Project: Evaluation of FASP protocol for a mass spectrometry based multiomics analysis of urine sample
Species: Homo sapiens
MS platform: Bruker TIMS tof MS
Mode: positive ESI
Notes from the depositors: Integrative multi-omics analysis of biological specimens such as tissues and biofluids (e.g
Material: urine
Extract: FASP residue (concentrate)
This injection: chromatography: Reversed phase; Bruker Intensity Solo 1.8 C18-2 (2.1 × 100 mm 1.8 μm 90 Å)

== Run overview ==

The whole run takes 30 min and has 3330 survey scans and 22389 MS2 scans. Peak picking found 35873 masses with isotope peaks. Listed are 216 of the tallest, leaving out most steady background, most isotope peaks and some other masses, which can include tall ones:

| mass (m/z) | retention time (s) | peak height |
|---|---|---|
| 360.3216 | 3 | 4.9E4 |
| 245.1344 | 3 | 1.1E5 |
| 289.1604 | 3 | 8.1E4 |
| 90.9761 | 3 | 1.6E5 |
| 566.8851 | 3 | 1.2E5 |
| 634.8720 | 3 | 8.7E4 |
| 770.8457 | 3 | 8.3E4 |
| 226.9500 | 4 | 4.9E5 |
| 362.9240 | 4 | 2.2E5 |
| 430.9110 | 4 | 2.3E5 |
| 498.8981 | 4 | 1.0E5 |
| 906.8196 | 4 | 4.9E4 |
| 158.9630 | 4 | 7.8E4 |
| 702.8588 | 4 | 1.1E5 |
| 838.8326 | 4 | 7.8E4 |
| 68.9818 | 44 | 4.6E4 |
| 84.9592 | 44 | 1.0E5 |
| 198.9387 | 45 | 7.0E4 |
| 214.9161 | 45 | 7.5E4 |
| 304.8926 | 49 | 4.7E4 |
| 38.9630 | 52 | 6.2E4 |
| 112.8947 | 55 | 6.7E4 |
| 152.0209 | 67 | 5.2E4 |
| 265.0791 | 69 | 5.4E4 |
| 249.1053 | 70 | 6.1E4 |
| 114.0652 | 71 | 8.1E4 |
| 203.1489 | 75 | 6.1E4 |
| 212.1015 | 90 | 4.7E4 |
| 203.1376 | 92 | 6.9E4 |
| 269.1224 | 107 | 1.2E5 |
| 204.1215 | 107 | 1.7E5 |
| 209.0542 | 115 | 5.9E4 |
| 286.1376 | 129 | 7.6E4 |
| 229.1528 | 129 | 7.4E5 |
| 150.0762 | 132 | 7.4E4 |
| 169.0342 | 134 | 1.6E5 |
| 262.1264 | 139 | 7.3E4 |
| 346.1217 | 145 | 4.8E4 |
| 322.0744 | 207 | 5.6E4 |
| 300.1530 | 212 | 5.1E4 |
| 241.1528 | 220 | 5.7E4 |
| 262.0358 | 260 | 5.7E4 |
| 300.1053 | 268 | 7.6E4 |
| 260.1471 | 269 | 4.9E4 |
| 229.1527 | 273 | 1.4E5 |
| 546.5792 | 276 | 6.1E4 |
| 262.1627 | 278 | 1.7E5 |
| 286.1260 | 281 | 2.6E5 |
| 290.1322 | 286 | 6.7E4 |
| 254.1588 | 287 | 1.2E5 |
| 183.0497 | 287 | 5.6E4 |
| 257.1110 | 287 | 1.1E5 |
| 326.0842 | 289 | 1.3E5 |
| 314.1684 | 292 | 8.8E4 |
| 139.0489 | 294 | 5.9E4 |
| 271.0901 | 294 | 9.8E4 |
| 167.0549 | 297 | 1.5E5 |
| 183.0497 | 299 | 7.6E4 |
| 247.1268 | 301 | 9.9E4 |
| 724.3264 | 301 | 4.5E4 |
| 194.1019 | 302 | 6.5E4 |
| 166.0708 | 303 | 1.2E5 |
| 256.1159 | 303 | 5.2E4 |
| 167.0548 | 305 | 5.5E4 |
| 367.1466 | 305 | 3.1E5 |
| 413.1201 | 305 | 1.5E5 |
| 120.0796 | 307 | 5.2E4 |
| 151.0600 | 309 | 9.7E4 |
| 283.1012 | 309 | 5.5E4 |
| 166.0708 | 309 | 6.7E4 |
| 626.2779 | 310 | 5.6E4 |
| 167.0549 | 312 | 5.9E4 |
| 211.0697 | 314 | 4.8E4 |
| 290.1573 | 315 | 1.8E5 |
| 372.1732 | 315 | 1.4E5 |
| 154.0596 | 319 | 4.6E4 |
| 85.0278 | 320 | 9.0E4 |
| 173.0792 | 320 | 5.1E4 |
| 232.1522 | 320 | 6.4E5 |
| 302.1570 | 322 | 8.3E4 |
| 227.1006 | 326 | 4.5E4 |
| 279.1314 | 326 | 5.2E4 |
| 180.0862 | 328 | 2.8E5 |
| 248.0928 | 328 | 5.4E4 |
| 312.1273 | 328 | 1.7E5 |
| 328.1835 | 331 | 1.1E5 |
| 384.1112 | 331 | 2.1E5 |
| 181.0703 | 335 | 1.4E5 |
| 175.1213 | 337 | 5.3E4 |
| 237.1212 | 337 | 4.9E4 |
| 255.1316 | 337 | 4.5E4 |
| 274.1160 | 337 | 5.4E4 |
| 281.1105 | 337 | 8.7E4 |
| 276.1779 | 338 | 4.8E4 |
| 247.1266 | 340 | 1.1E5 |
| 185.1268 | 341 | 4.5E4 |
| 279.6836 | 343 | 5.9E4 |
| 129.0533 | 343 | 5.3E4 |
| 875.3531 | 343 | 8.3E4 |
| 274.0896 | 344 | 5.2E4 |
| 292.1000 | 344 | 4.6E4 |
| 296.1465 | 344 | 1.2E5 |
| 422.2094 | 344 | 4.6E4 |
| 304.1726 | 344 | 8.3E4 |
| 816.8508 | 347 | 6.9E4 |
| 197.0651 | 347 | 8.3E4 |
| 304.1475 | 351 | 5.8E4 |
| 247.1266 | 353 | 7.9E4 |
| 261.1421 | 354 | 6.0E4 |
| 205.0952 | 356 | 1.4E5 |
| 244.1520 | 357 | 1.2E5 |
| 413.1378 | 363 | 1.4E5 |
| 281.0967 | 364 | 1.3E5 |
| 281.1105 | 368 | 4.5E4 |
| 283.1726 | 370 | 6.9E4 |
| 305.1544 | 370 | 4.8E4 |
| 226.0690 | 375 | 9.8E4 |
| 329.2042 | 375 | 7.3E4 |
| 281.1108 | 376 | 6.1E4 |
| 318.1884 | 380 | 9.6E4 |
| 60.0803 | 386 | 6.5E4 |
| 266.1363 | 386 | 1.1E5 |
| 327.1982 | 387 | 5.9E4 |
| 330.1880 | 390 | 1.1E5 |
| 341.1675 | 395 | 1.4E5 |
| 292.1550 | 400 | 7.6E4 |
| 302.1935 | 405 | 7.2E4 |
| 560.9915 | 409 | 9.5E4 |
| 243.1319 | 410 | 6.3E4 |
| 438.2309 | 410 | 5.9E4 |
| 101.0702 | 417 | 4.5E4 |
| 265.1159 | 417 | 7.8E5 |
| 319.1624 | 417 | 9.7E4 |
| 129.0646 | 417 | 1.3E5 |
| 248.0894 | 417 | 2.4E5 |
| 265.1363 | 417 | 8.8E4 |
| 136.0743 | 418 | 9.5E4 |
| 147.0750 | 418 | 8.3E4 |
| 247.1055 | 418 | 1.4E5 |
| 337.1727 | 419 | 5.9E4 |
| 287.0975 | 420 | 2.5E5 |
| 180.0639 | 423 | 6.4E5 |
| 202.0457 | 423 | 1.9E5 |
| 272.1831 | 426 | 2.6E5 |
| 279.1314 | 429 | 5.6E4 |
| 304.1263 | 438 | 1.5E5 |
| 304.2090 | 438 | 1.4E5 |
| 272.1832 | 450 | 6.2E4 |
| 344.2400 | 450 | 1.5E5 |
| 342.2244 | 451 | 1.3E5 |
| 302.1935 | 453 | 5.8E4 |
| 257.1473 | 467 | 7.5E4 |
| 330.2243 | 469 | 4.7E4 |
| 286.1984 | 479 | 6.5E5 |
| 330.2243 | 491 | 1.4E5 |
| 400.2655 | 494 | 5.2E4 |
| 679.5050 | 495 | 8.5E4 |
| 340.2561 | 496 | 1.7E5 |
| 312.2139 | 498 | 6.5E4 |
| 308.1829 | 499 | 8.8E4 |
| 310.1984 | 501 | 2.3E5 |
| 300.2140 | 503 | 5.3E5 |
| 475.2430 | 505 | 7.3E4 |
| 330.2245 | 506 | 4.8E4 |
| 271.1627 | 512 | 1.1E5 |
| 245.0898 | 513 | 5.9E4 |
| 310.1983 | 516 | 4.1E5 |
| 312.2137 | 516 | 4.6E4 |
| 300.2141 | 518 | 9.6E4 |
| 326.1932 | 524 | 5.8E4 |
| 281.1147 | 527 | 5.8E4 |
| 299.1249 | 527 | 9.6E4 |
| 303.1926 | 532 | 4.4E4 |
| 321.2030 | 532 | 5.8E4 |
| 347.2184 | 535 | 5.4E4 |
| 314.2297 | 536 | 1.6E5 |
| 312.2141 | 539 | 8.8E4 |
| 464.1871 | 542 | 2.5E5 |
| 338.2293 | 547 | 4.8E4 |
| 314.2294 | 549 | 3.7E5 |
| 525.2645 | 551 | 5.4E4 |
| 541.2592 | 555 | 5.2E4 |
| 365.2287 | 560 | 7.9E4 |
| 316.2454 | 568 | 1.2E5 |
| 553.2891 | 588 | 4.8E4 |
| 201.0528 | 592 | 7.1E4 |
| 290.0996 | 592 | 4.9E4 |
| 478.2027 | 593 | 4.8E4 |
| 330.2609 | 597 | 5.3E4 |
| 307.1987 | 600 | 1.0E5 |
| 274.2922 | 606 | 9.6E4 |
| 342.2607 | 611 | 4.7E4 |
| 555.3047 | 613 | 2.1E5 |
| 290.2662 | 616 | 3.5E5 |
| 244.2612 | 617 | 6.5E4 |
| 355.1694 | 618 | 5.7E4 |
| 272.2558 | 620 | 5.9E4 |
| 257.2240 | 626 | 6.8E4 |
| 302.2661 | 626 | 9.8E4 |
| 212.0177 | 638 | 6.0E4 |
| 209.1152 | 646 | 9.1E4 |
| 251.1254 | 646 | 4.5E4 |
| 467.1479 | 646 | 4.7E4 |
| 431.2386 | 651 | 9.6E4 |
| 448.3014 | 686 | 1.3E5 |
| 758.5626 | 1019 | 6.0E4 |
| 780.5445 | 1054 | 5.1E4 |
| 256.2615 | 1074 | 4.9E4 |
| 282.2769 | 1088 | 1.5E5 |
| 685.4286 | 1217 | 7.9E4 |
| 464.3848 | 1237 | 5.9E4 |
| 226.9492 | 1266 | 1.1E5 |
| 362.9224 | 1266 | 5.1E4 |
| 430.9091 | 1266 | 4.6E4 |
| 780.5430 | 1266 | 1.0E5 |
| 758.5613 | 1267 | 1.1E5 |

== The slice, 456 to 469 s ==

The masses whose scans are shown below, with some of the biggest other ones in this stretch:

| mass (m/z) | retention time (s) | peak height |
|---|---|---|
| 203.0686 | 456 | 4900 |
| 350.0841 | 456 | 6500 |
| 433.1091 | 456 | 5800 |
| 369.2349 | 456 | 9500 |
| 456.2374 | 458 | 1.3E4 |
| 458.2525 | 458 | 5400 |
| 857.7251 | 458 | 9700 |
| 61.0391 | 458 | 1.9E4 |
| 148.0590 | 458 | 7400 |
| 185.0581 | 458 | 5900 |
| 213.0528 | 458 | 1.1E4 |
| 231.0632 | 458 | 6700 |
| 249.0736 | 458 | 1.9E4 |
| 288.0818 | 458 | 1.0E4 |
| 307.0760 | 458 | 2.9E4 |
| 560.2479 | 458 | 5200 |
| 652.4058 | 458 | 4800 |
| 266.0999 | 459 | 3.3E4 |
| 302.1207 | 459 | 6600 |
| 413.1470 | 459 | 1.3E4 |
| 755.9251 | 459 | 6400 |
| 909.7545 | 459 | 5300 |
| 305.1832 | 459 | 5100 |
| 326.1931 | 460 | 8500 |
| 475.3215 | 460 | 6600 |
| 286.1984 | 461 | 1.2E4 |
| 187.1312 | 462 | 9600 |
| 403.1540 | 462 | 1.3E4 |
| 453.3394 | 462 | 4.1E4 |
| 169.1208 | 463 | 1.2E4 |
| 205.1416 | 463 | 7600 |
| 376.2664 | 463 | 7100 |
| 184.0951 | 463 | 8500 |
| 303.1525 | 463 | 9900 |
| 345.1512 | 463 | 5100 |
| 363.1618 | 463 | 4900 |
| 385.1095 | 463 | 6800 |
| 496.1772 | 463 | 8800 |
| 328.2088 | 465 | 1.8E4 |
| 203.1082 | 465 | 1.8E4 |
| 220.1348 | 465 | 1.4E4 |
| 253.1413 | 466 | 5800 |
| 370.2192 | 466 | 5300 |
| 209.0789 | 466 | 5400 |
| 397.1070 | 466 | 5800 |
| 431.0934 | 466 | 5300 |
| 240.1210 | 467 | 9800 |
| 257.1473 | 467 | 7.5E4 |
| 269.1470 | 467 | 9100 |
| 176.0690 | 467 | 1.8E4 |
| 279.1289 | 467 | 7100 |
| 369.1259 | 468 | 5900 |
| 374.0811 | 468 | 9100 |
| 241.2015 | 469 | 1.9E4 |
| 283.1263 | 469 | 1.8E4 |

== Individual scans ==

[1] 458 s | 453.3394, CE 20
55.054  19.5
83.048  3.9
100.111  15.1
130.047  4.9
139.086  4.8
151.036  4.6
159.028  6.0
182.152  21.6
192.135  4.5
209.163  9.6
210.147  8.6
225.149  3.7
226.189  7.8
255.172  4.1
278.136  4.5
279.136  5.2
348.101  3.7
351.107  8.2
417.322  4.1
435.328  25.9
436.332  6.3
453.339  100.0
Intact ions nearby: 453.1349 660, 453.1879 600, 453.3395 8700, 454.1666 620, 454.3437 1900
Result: By mass alone: 159.028 C6H7O5+, 100.111 C6H14N+, 55.054 C4H7+. Candidate ion formulas, none certain: C24H45N4O4+ 0.35. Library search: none.

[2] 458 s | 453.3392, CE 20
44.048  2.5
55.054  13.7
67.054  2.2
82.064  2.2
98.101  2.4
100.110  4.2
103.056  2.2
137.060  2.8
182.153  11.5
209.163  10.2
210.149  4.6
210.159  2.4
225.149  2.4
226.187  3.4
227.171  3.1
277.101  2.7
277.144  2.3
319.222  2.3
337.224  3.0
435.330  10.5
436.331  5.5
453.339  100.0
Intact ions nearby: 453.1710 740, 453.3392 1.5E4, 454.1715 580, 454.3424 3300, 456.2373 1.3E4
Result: Losses from the precursor: H2O to 435.330. By mass alone: 82.064 C5H8N+, 55.054 C4H7+. Candidate ion formulas, none certain: C24H45N4O4+ 0.38. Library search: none.

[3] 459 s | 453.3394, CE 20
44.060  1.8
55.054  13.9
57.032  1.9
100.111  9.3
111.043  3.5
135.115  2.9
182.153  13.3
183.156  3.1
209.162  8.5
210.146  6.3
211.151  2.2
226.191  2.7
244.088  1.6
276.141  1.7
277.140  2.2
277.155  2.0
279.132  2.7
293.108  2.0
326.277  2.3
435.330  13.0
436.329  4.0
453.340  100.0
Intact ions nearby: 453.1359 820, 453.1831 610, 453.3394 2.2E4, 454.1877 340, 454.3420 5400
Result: Tentative composition C24H45N4O4+. Estimated probability 0.66.
Peaks:
- m/z 55.054 C4H7+
- m/z 100.111 C6H14N+
- m/z 111.043 C6H7O2+
- m/z 135.115 C10H15+
- m/z 182.153 C11H20NO+
- m/z 209.162 C12H21N2O+
- m/z 210.146 C12H20NO2+
- m/z 326.277 C18H36N3O2+
- m/z 435.330 C24H43N4O3+ (H2O lost)
- m/z 453.340 C24H45N4O4+ precursor

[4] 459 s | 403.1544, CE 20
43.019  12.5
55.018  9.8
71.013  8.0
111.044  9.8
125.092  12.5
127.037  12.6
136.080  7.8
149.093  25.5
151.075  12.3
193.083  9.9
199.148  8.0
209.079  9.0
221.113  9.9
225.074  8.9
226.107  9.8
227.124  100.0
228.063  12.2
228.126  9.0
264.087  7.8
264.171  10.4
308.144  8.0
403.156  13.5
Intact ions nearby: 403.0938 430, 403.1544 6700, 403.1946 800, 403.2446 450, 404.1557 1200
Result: Tentative composition C16H28NaO10+. A better scan would help confirm this. Estimated probability 0.77.
Peaks:
- m/z 55.018 C3H3O+
- m/z 111.044 C6H7O2+
- m/z 125.092 C6H14NaO+
- m/z 149.093 C8H14NaO+
- m/z 151.075 C9H11O2+
- m/z 199.148 C15H19+
- m/z 209.079 C11H13O4+
- m/z 221.113 C11H18NaO3+
- m/z 227.124 C10H20NaO4+
- m/z 403.156 C16H28NaO10+ precursor

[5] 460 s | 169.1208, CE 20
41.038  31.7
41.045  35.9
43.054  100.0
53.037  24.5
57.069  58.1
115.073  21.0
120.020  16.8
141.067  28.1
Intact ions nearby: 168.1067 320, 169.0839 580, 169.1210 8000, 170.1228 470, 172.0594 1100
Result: Composition C10H17O2+; not identified further. Estimated probability 0.93.
Peaks:
- m/z 41.038 C3H5+
- m/z 43.054 C3H7+
- m/z 57.069 C4H9+

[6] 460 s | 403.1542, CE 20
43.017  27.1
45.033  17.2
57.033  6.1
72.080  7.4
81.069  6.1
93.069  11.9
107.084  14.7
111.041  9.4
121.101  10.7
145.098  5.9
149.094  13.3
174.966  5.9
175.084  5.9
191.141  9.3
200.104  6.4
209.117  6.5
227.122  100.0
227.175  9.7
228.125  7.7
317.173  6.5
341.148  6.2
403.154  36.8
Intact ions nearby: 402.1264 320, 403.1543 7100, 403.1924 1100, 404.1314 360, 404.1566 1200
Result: Tentative composition C16H28NaO10+. A better scan would help confirm this.

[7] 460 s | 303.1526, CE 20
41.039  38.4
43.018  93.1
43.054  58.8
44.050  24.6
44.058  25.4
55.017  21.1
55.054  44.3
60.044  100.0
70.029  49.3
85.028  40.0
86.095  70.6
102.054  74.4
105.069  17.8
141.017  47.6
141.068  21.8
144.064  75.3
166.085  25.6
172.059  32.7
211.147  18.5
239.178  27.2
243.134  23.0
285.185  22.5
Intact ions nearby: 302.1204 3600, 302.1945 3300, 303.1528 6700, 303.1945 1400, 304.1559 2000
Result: Tentative composition C13H23N2O6+. A better scan would help confirm this. Estimated probability 0.80.
Peaks:
- m/z 41.039 C3H5+
- m/z 43.018 C2H3O+
- m/z 43.054 C3H7+
- m/z 44.050 C2H6N+
- m/z 55.017 C3H3O+
- m/z 55.054 C4H7+
- m/z 60.044 C2H6NO+
- m/z 70.029 C3H4NO+
- m/z 85.028 C4H5O2+
- m/z 86.095 C5H12N+
- m/z 102.054 C4H8NO2+
- m/z 105.069 C8H9+
- m/z 141.017 C6H5O4+
- m/z 141.068 C11H9+
- m/z 144.064 C6H10NO3+
- m/z 166.085 C9H12NO2+
- m/z 172.059 C7H10NO4+
Ranked candidates for C13H22N2O6 [M+H]+:
- CC(=O)NC(CCC(=O)NC(CC(C)C)C(=O)O)C(=O)O (in silico): 0.06
- CC(=O)NC(CCC(=O)O)C(=O)NC(CC(C)C)C(=O)O (in silico): 0.04
- other: 0.90

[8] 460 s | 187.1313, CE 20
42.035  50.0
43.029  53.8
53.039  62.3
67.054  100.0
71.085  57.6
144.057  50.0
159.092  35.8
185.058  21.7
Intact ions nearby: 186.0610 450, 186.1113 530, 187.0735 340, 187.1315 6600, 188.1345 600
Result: Tentative composition C10H19O3+.

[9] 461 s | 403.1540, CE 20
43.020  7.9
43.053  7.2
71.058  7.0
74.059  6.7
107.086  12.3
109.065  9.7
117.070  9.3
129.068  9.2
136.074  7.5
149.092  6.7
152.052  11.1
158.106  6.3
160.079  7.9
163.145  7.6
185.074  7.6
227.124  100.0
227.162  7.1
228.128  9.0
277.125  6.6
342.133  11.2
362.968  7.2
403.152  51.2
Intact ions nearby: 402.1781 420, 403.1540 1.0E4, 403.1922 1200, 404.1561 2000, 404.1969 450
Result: Tentative composition C16H28NaO10+. Estimated probability 0.78.
Peaks:
- m/z 43.053 C3H7+
- m/z 107.086 C8H11+
- m/z 109.065 C7H9O+
- m/z 149.092 C8H14NaO+
- m/z 227.124 C10H20NaO4+
- m/z 227.162 C13H23O3+
- m/z 403.152 C16H28NaO10+ precursor

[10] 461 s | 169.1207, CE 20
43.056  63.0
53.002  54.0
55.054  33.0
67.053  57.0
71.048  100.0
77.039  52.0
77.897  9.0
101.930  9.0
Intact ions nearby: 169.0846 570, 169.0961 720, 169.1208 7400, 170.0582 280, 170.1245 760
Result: Tentative composition C10H17O2+. Estimated probability 0.84.
Peaks:
- m/z 53.002 C3HO+
- m/z 55.054 C4H7+
- m/z 67.053 C5H7+
- m/z 71.048 C4H7O+ (C6H10O lost)
- m/z 77.039 C6H5+

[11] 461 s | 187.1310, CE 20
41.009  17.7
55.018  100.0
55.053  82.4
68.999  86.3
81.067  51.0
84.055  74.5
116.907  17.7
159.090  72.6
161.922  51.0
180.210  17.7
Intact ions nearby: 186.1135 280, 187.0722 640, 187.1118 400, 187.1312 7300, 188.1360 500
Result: Tentative composition C10H19O3+. Some main peaks are unassigned, so the spectrum may be mixed.

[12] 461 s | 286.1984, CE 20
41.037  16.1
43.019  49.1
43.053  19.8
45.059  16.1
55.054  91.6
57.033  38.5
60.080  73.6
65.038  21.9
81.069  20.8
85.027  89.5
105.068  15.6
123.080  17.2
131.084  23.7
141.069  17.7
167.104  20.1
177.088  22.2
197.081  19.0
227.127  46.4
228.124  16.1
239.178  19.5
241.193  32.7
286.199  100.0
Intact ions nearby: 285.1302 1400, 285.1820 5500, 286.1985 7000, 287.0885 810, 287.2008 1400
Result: CAR 8:1, C15H27NO4, [M+H]+; acylcarnitine by its class-specific fragments.
Peaks:
- m/z 43.053 C3H7+
- m/z 55.054 C4H7+
- m/z 57.033 C3H5O+
- m/z 60.080 C3H10N+
- m/z 65.038 C5H5+
- m/z 81.069 C6H9+
- m/z 85.027 C4H5O2+
- m/z 105.068 C8H9+
- m/z 123.080 C8H11O+
- m/z 131.084 C10H11+
- m/z 141.069 C11H9+
- m/z 227.127 C12H19O4+ (C3H9N lost)
- m/z 286.199 C15H28NO4+ precursor

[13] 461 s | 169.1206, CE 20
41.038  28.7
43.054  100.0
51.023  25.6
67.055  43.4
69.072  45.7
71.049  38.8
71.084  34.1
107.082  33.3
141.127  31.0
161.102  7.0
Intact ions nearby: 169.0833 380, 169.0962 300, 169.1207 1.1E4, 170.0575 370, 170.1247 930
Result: Composition C10H17O2+; not identified further. Estimated probability 0.97.
Peaks:
- m/z 41.038 C3H5+
- m/z 43.054 C3H7+
- m/z 51.023 C4H3+
- m/z 71.049 C4H7O+ (C6H10O lost)
- m/z 141.127 C9H17O+ (CO lost)

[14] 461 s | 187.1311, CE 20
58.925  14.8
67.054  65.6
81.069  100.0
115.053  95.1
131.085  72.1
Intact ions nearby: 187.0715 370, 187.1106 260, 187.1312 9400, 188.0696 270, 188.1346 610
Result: Ion C10H19O3+, likely [M+H]+ of C10H18O3; structure open.

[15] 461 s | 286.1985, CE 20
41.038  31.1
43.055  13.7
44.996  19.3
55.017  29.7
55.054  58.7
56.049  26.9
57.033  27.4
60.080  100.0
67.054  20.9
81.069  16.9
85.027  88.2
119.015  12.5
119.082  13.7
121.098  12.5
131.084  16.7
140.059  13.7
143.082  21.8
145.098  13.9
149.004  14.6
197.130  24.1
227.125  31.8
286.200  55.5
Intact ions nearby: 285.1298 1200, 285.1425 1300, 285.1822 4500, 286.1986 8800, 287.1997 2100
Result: [M+H]+ of CAR 8:1, C15H27NO4 (rule-based lipid annotation).
Peaks:
- m/z 41.038 C3H5+
- m/z 44.996 CHO2+
- m/z 55.017 C3H3O+
- m/z 55.054 C4H7+
- m/z 56.049 C3H6N+
- m/z 57.033 C3H5O+
- m/z 60.080 C3H10N+
- m/z 67.054 C5H7+
- m/z 81.069 C6H9+
- m/z 85.027 C4H5O2+
- m/z 131.084 C10H11+
- m/z 197.130 C15H17+
- m/z 286.200 C15H28NO4+ precursor

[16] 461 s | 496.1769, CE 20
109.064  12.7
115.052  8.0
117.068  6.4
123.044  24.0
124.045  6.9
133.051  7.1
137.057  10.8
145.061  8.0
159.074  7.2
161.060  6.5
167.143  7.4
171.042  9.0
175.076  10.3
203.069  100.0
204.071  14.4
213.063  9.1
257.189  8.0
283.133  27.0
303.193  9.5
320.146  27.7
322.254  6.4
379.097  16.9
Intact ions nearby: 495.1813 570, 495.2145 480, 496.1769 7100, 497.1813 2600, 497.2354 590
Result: Tentative composition C23H30NO11+. Estimated probability 0.54.
Peaks:
- m/z 109.064 C7H9O+
- m/z 117.068 C9H9+
- m/z 123.044 C7H7O2+
- m/z 167.143 C11H19O+
- m/z 203.069 C12H11O3+
- m/z 283.133 C21H17N+•
- m/z 303.193 C19H27O3+
- m/z 320.146 C17H22NO5+

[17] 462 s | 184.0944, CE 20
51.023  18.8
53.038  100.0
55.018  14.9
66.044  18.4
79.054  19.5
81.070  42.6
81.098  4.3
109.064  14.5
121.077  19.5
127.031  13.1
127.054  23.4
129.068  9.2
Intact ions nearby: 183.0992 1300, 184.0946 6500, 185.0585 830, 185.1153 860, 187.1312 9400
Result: Tentative composition C9H14NO3+. Estimated probability 0.85.
Peaks:
- m/z 51.023 C4H3+
- m/z 53.038 C4H5+
- m/z 55.018 C3H3O+
- m/z 79.054 C6H7+
- m/z 109.064 C7H9O+ (C2H5NO2 lost)

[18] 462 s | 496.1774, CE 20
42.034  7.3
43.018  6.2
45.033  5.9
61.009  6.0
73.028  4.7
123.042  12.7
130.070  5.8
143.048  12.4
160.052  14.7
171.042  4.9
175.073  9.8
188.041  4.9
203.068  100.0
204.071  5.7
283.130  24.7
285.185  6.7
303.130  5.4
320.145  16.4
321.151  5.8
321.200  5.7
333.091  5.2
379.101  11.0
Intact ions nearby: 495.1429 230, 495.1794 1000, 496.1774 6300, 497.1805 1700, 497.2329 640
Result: Tentative composition C23H30NO11+. A better scan would help confirm this. Estimated probability 0.72.
Peaks:
- m/z 42.034 C2H4N+
- m/z 43.018 C2H3O+
- m/z 45.033 C2H5O+
- m/z 73.028 C3H5O2+
- m/z 143.048 C10H7O+
- m/z 171.042 C11H7O2+
- m/z 175.073 C11H11O2+
- m/z 203.068 C12H11O3+
- m/z 283.130 C18H19O3+
- m/z 379.101 C18H19O9+

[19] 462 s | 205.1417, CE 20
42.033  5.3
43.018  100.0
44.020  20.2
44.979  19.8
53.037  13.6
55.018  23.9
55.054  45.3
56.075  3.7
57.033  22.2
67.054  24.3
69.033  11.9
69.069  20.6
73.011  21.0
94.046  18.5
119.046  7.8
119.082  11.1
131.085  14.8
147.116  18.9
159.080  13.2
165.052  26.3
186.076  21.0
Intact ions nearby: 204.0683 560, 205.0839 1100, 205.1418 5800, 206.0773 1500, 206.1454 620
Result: Tentative composition C10H21O4+. Estimated probability 0.80.
Peaks:
- m/z 43.018 C2H3O+
- m/z 55.018 C3H3O+
- m/z 55.054 C4H7+
- m/z 57.033 C3H5O+
- m/z 67.054 C5H7+
- m/z 69.033 C4H5O+
- m/z 69.069 C5H9+

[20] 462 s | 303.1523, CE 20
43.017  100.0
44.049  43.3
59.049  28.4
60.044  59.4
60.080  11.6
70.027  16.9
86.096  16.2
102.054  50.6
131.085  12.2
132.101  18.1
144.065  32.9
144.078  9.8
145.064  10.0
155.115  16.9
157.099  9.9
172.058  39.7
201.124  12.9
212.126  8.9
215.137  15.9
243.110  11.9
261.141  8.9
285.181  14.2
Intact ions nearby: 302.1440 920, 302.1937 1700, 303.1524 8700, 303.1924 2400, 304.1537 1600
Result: Tentative composition C13H23N2O6+. A better scan would help confirm this. Estimated probability 0.80.
Peaks:
- m/z 43.017 C2H3O+
- m/z 44.049 C2H6N+
- m/z 59.049 C3H7O+
- m/z 60.044 C2H6NO+
- m/z 60.080 C3H10N+
- m/z 86.096 C5H12N+
- m/z 102.054 C4H8NO2+
- m/z 131.085 C10H11+
- m/z 132.101 C6H14NO2+
- m/z 144.065 C6H10NO3+
- m/z 145.064 C10H9O+
- m/z 157.099 C12H13+
- m/z 172.058 C7H10NO4+
- m/z 212.126 C11H18NO3+ (C2H5NO3 lost)
- m/z 215.137 C10H19N2O3+ (C3H4O3 lost)
Ranked candidates for C13H22N2O6 [M+H]+:
- CC(=O)NC(CCC(=O)NC(CC(C)C)C(=O)O)C(=O)O (in silico): 0.06
- CC(=O)NC(CCC(=O)O)C(=O)NC(CC(C)C)C(=O)O (in silico): 0.04
- other: 0.90

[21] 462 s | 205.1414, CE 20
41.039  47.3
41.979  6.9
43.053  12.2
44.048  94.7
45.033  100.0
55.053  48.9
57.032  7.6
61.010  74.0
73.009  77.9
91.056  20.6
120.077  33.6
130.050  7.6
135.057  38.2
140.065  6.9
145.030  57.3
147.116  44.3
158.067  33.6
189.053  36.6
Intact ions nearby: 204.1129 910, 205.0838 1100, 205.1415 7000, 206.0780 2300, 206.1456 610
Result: Tentative composition C10H21O4+. A better scan would help confirm this. Some main peaks are unassigned, so the spectrum may be mixed.

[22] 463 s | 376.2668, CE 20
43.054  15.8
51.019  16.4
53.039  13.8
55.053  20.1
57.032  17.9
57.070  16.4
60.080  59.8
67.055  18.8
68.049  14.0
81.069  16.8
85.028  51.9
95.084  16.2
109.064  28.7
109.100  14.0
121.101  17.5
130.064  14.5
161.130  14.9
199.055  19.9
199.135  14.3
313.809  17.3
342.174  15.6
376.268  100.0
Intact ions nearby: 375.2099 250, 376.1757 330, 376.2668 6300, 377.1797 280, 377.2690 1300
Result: acylcarnitine; CAR 12:0;O2; C19H37NO6; [M+H]+. Only the carbons, unsaturation and extra oxygens of the chain are known.
Peaks:
- m/z 43.054 C3H7+
- m/z 53.039 C4H5+
- m/z 55.053 C4H7+
- m/z 57.070 C4H9+
- m/z 60.080 C3H10N+
- m/z 67.055 C5H7+
- m/z 68.049 C4H6N+
- m/z 81.069 C6H9+
- m/z 85.028 C4H5O2+
- m/z 95.084 C7H11+
- m/z 109.064 C7H9O+
- m/z 109.100 C8H13+
- m/z 121.101 C9H13+
- m/z 130.064 C9H8N+
- m/z 161.130 C12H17+
- m/z 199.135 C14H17N+•
- m/z 376.268 C19H38NO6+ precursor

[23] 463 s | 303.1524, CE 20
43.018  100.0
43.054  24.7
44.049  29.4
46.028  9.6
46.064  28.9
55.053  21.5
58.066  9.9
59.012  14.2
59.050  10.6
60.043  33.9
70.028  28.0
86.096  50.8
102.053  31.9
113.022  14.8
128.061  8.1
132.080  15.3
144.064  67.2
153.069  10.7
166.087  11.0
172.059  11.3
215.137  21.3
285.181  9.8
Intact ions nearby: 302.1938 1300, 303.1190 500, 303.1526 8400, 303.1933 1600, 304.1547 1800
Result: Tentative composition C13H23N2O6+. A better scan would help confirm this. Estimated probability 0.80.
Peaks:
- m/z 43.018 C2H3O+
- m/z 43.054 C3H7+
- m/z 44.049 C2H6N+
- m/z 46.028 CH4NO+
- m/z 46.064 C2H8N+
- m/z 55.053 C4H7+
- m/z 58.066 C3H8N+
- m/z 59.012 C2H3O2+
- m/z 59.050 C3H7O+
- m/z 60.043 C2H6NO+
- m/z 70.028 C3H4NO+
- m/z 86.096 C5H12N+
- m/z 113.022 C5H5O3+
- m/z 132.080 C9H10N+
- m/z 144.064 C6H10NO3+
- m/z 153.069 C12H9+
- m/z 172.059 C7H10NO4+
- m/z 215.137 C10H19N2O3+ (C3H4O3 lost)
Ranked candidates for C13H22N2O6 [M+H]+:
- CC(=O)NC(CCC(=O)NC(CC(C)C)C(=O)O)C(=O)O (in silico): 0.06
- CC(=O)NC(CCC(=O)O)C(=O)NC(CC(C)C)C(=O)O (in silico): 0.04
- other: 0.90

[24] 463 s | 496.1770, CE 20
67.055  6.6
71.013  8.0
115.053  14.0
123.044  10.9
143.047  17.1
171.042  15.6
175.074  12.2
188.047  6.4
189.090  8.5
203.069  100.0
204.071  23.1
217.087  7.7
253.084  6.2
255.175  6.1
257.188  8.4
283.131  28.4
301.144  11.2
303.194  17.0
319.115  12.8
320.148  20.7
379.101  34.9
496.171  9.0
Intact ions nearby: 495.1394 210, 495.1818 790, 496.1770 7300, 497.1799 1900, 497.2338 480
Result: Tentative composition C23H30NO11+. Estimated probability 0.74.
Peaks:
- m/z 71.013 C3H3O2+
- m/z 115.053 C9H7+
- m/z 123.044 C7H7O2+
- m/z 171.042 C11H7O2+
- m/z 175.074 C11H11O2+
- m/z 189.090 C12H13O2+
- m/z 203.069 C12H11O3+
- m/z 253.084 C16H13O3+
- m/z 257.188 C18H25O+
- m/z 283.131 C18H19O3+
- m/z 301.144 C21H19NO+•
- m/z 319.115 C17H19O6+
- m/z 320.148 C17H22NO5+
- m/z 379.101 C21H17NO6+•

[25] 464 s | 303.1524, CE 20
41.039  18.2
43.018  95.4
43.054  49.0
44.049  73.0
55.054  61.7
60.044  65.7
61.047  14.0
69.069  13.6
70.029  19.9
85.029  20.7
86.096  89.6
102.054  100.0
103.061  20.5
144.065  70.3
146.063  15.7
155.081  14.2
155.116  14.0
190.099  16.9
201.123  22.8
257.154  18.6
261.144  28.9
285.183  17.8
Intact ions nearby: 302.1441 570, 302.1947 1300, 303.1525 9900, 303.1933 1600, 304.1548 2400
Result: Tentative composition C13H23N2O6+. Estimated probability 0.81. Class: Carboxylic acids and derivatives.
Peaks:
- m/z 43.018 C2H3O+
- m/z 43.054 C3H7+
- m/z 44.049 C2H6N+
- m/z 55.054 C4H7+
- m/z 60.044 C2H6NO+
- m/z 69.069 C5H9+
- m/z 70.029 C3H4NO+
- m/z 86.096 C5H12N+
- m/z 102.054 C4H8NO2+
- m/z 144.065 C6H10NO3+
- m/z 155.081 C7H11N2O2+
- m/z 155.116 C8H15N2O+
Ranked candidates for C13H22N2O6 [M+H]+:
- CC(=O)NC(CCC(=O)NC(CC(C)C)C(=O)O)C(=O)O (in silico): 0.08
- CC(=O)NC(CCC(=O)O)C(=O)NC(CC(C)C)C(=O)O (in silico): 0.06
- other: 0.86

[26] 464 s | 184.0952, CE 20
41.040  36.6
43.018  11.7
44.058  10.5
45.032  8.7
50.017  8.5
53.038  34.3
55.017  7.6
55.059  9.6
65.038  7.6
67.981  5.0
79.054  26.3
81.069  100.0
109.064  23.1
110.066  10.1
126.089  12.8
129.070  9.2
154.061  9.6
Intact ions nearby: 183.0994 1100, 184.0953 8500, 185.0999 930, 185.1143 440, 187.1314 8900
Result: Composition C9H14NO3+; not identified further. Estimated probability 0.93.
Peaks:
- m/z 43.018 C2H3O+
- m/z 45.032 C2H5O+
- m/z 53.038 C4H5+
- m/z 55.017 C3H3O+
- m/z 65.038 C5H5+
- m/z 79.054 C6H7+
- m/z 81.069 C6H9+
- m/z 109.064 C7H9O+ (C2H5NO2 lost)

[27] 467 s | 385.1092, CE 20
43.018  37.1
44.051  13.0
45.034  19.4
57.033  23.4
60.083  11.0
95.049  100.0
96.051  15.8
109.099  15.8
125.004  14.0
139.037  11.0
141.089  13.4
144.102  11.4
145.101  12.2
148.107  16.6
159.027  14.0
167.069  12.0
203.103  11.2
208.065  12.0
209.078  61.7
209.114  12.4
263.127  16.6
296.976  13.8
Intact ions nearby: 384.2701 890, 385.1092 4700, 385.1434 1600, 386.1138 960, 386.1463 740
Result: Tentative composition C17H21O10+. Estimated probability 0.57.
Peaks:
- m/z 43.018 C2H3O+
- m/z 45.034 C2H5O+
- m/z 57.033 C3H5O+
- m/z 95.049 C6H7O+
- m/z 159.027 C6H7O5+
- m/z 167.069 C9H11O3+
- m/z 209.078 C11H13O4+

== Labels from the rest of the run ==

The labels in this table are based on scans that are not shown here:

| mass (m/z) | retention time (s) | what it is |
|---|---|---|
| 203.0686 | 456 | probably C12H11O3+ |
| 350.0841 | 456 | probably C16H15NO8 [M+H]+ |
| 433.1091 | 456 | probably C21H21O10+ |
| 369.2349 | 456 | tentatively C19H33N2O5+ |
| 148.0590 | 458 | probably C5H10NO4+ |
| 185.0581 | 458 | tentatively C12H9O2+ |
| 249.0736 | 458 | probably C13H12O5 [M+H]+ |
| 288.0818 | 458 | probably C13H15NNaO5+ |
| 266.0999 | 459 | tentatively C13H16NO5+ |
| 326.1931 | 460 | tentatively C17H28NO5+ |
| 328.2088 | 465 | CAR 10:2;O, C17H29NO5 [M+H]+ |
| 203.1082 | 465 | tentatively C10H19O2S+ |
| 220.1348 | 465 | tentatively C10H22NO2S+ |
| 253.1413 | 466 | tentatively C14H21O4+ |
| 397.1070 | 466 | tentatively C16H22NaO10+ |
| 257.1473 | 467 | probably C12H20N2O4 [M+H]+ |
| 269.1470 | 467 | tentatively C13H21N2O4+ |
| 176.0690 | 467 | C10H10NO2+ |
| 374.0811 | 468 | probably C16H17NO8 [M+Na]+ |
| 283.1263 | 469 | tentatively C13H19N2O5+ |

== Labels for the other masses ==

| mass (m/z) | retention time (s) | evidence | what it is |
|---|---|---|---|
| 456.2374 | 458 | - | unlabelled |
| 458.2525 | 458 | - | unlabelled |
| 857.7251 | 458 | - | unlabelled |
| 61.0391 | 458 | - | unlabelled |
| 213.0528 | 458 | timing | probably [M+H-2H2O]+ of the molecule that gives 249.0736 (C13H12O5) |
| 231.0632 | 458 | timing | probably [M+H-H2O]+ of the molecule that gives 249.0736 (C13H12O5) |
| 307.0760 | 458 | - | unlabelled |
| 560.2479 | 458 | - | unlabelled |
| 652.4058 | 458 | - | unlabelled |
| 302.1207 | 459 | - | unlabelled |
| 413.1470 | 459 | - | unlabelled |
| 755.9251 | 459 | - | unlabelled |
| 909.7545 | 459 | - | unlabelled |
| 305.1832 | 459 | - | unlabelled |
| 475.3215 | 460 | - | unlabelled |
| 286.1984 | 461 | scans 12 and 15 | CAR 8:1, C15H27NO4 [M+H]+ |
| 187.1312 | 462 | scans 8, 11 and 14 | probably C10H18O3 [M+H]+ |
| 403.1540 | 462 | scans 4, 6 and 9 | tentatively C16H28NaO10+ |
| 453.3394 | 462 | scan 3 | tentatively C24H45N4O4+ |
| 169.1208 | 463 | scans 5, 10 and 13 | C10H17O2+ |
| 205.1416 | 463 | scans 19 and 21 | tentatively C10H21O4+ |
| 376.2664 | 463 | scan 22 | CAR 12:0;O2, C19H37NO6 [M+H]+ |
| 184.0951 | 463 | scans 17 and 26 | tentatively C9H14NO3+ |
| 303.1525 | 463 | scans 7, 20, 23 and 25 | tentatively C13H23N2O6+ |
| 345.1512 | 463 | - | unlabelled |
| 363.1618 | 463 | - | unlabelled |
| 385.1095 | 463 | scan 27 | tentatively C17H21O10+ |
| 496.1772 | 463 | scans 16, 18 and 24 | tentatively C23H30NO11+ |
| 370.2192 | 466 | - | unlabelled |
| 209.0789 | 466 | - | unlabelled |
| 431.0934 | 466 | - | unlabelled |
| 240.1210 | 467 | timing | probably [M+H-NH3]+ of the molecule that gives 257.1473 (C12H20N2O4) |
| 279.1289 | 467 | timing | probably [M+Na]+ of the molecule that gives 257.1473 (C12H20N2O4) |
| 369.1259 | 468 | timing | probably [M+NH4]+ of the molecule that gives 374.0811 (C16H17NO8) |
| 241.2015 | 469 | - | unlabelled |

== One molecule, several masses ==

- At 458 s, 3 masses probably come from one molecule, C13H12O5: 249.0736 [M+H]+, 231.0632 [M+H-H2O]+ and 213.0528 [M+H-2H2O]+.
- At 467 s, 3 masses probably come from one molecule, C12H20N2O4: 257.1473 [M+H]+, 279.1289 [M+Na]+ and 240.1210 [M+H-NH3]+.
- At 468 s, 2 masses probably come from one molecule, C16H17NO8: 374.0811 [M+Na]+ and 369.1259 [M+NH4]+.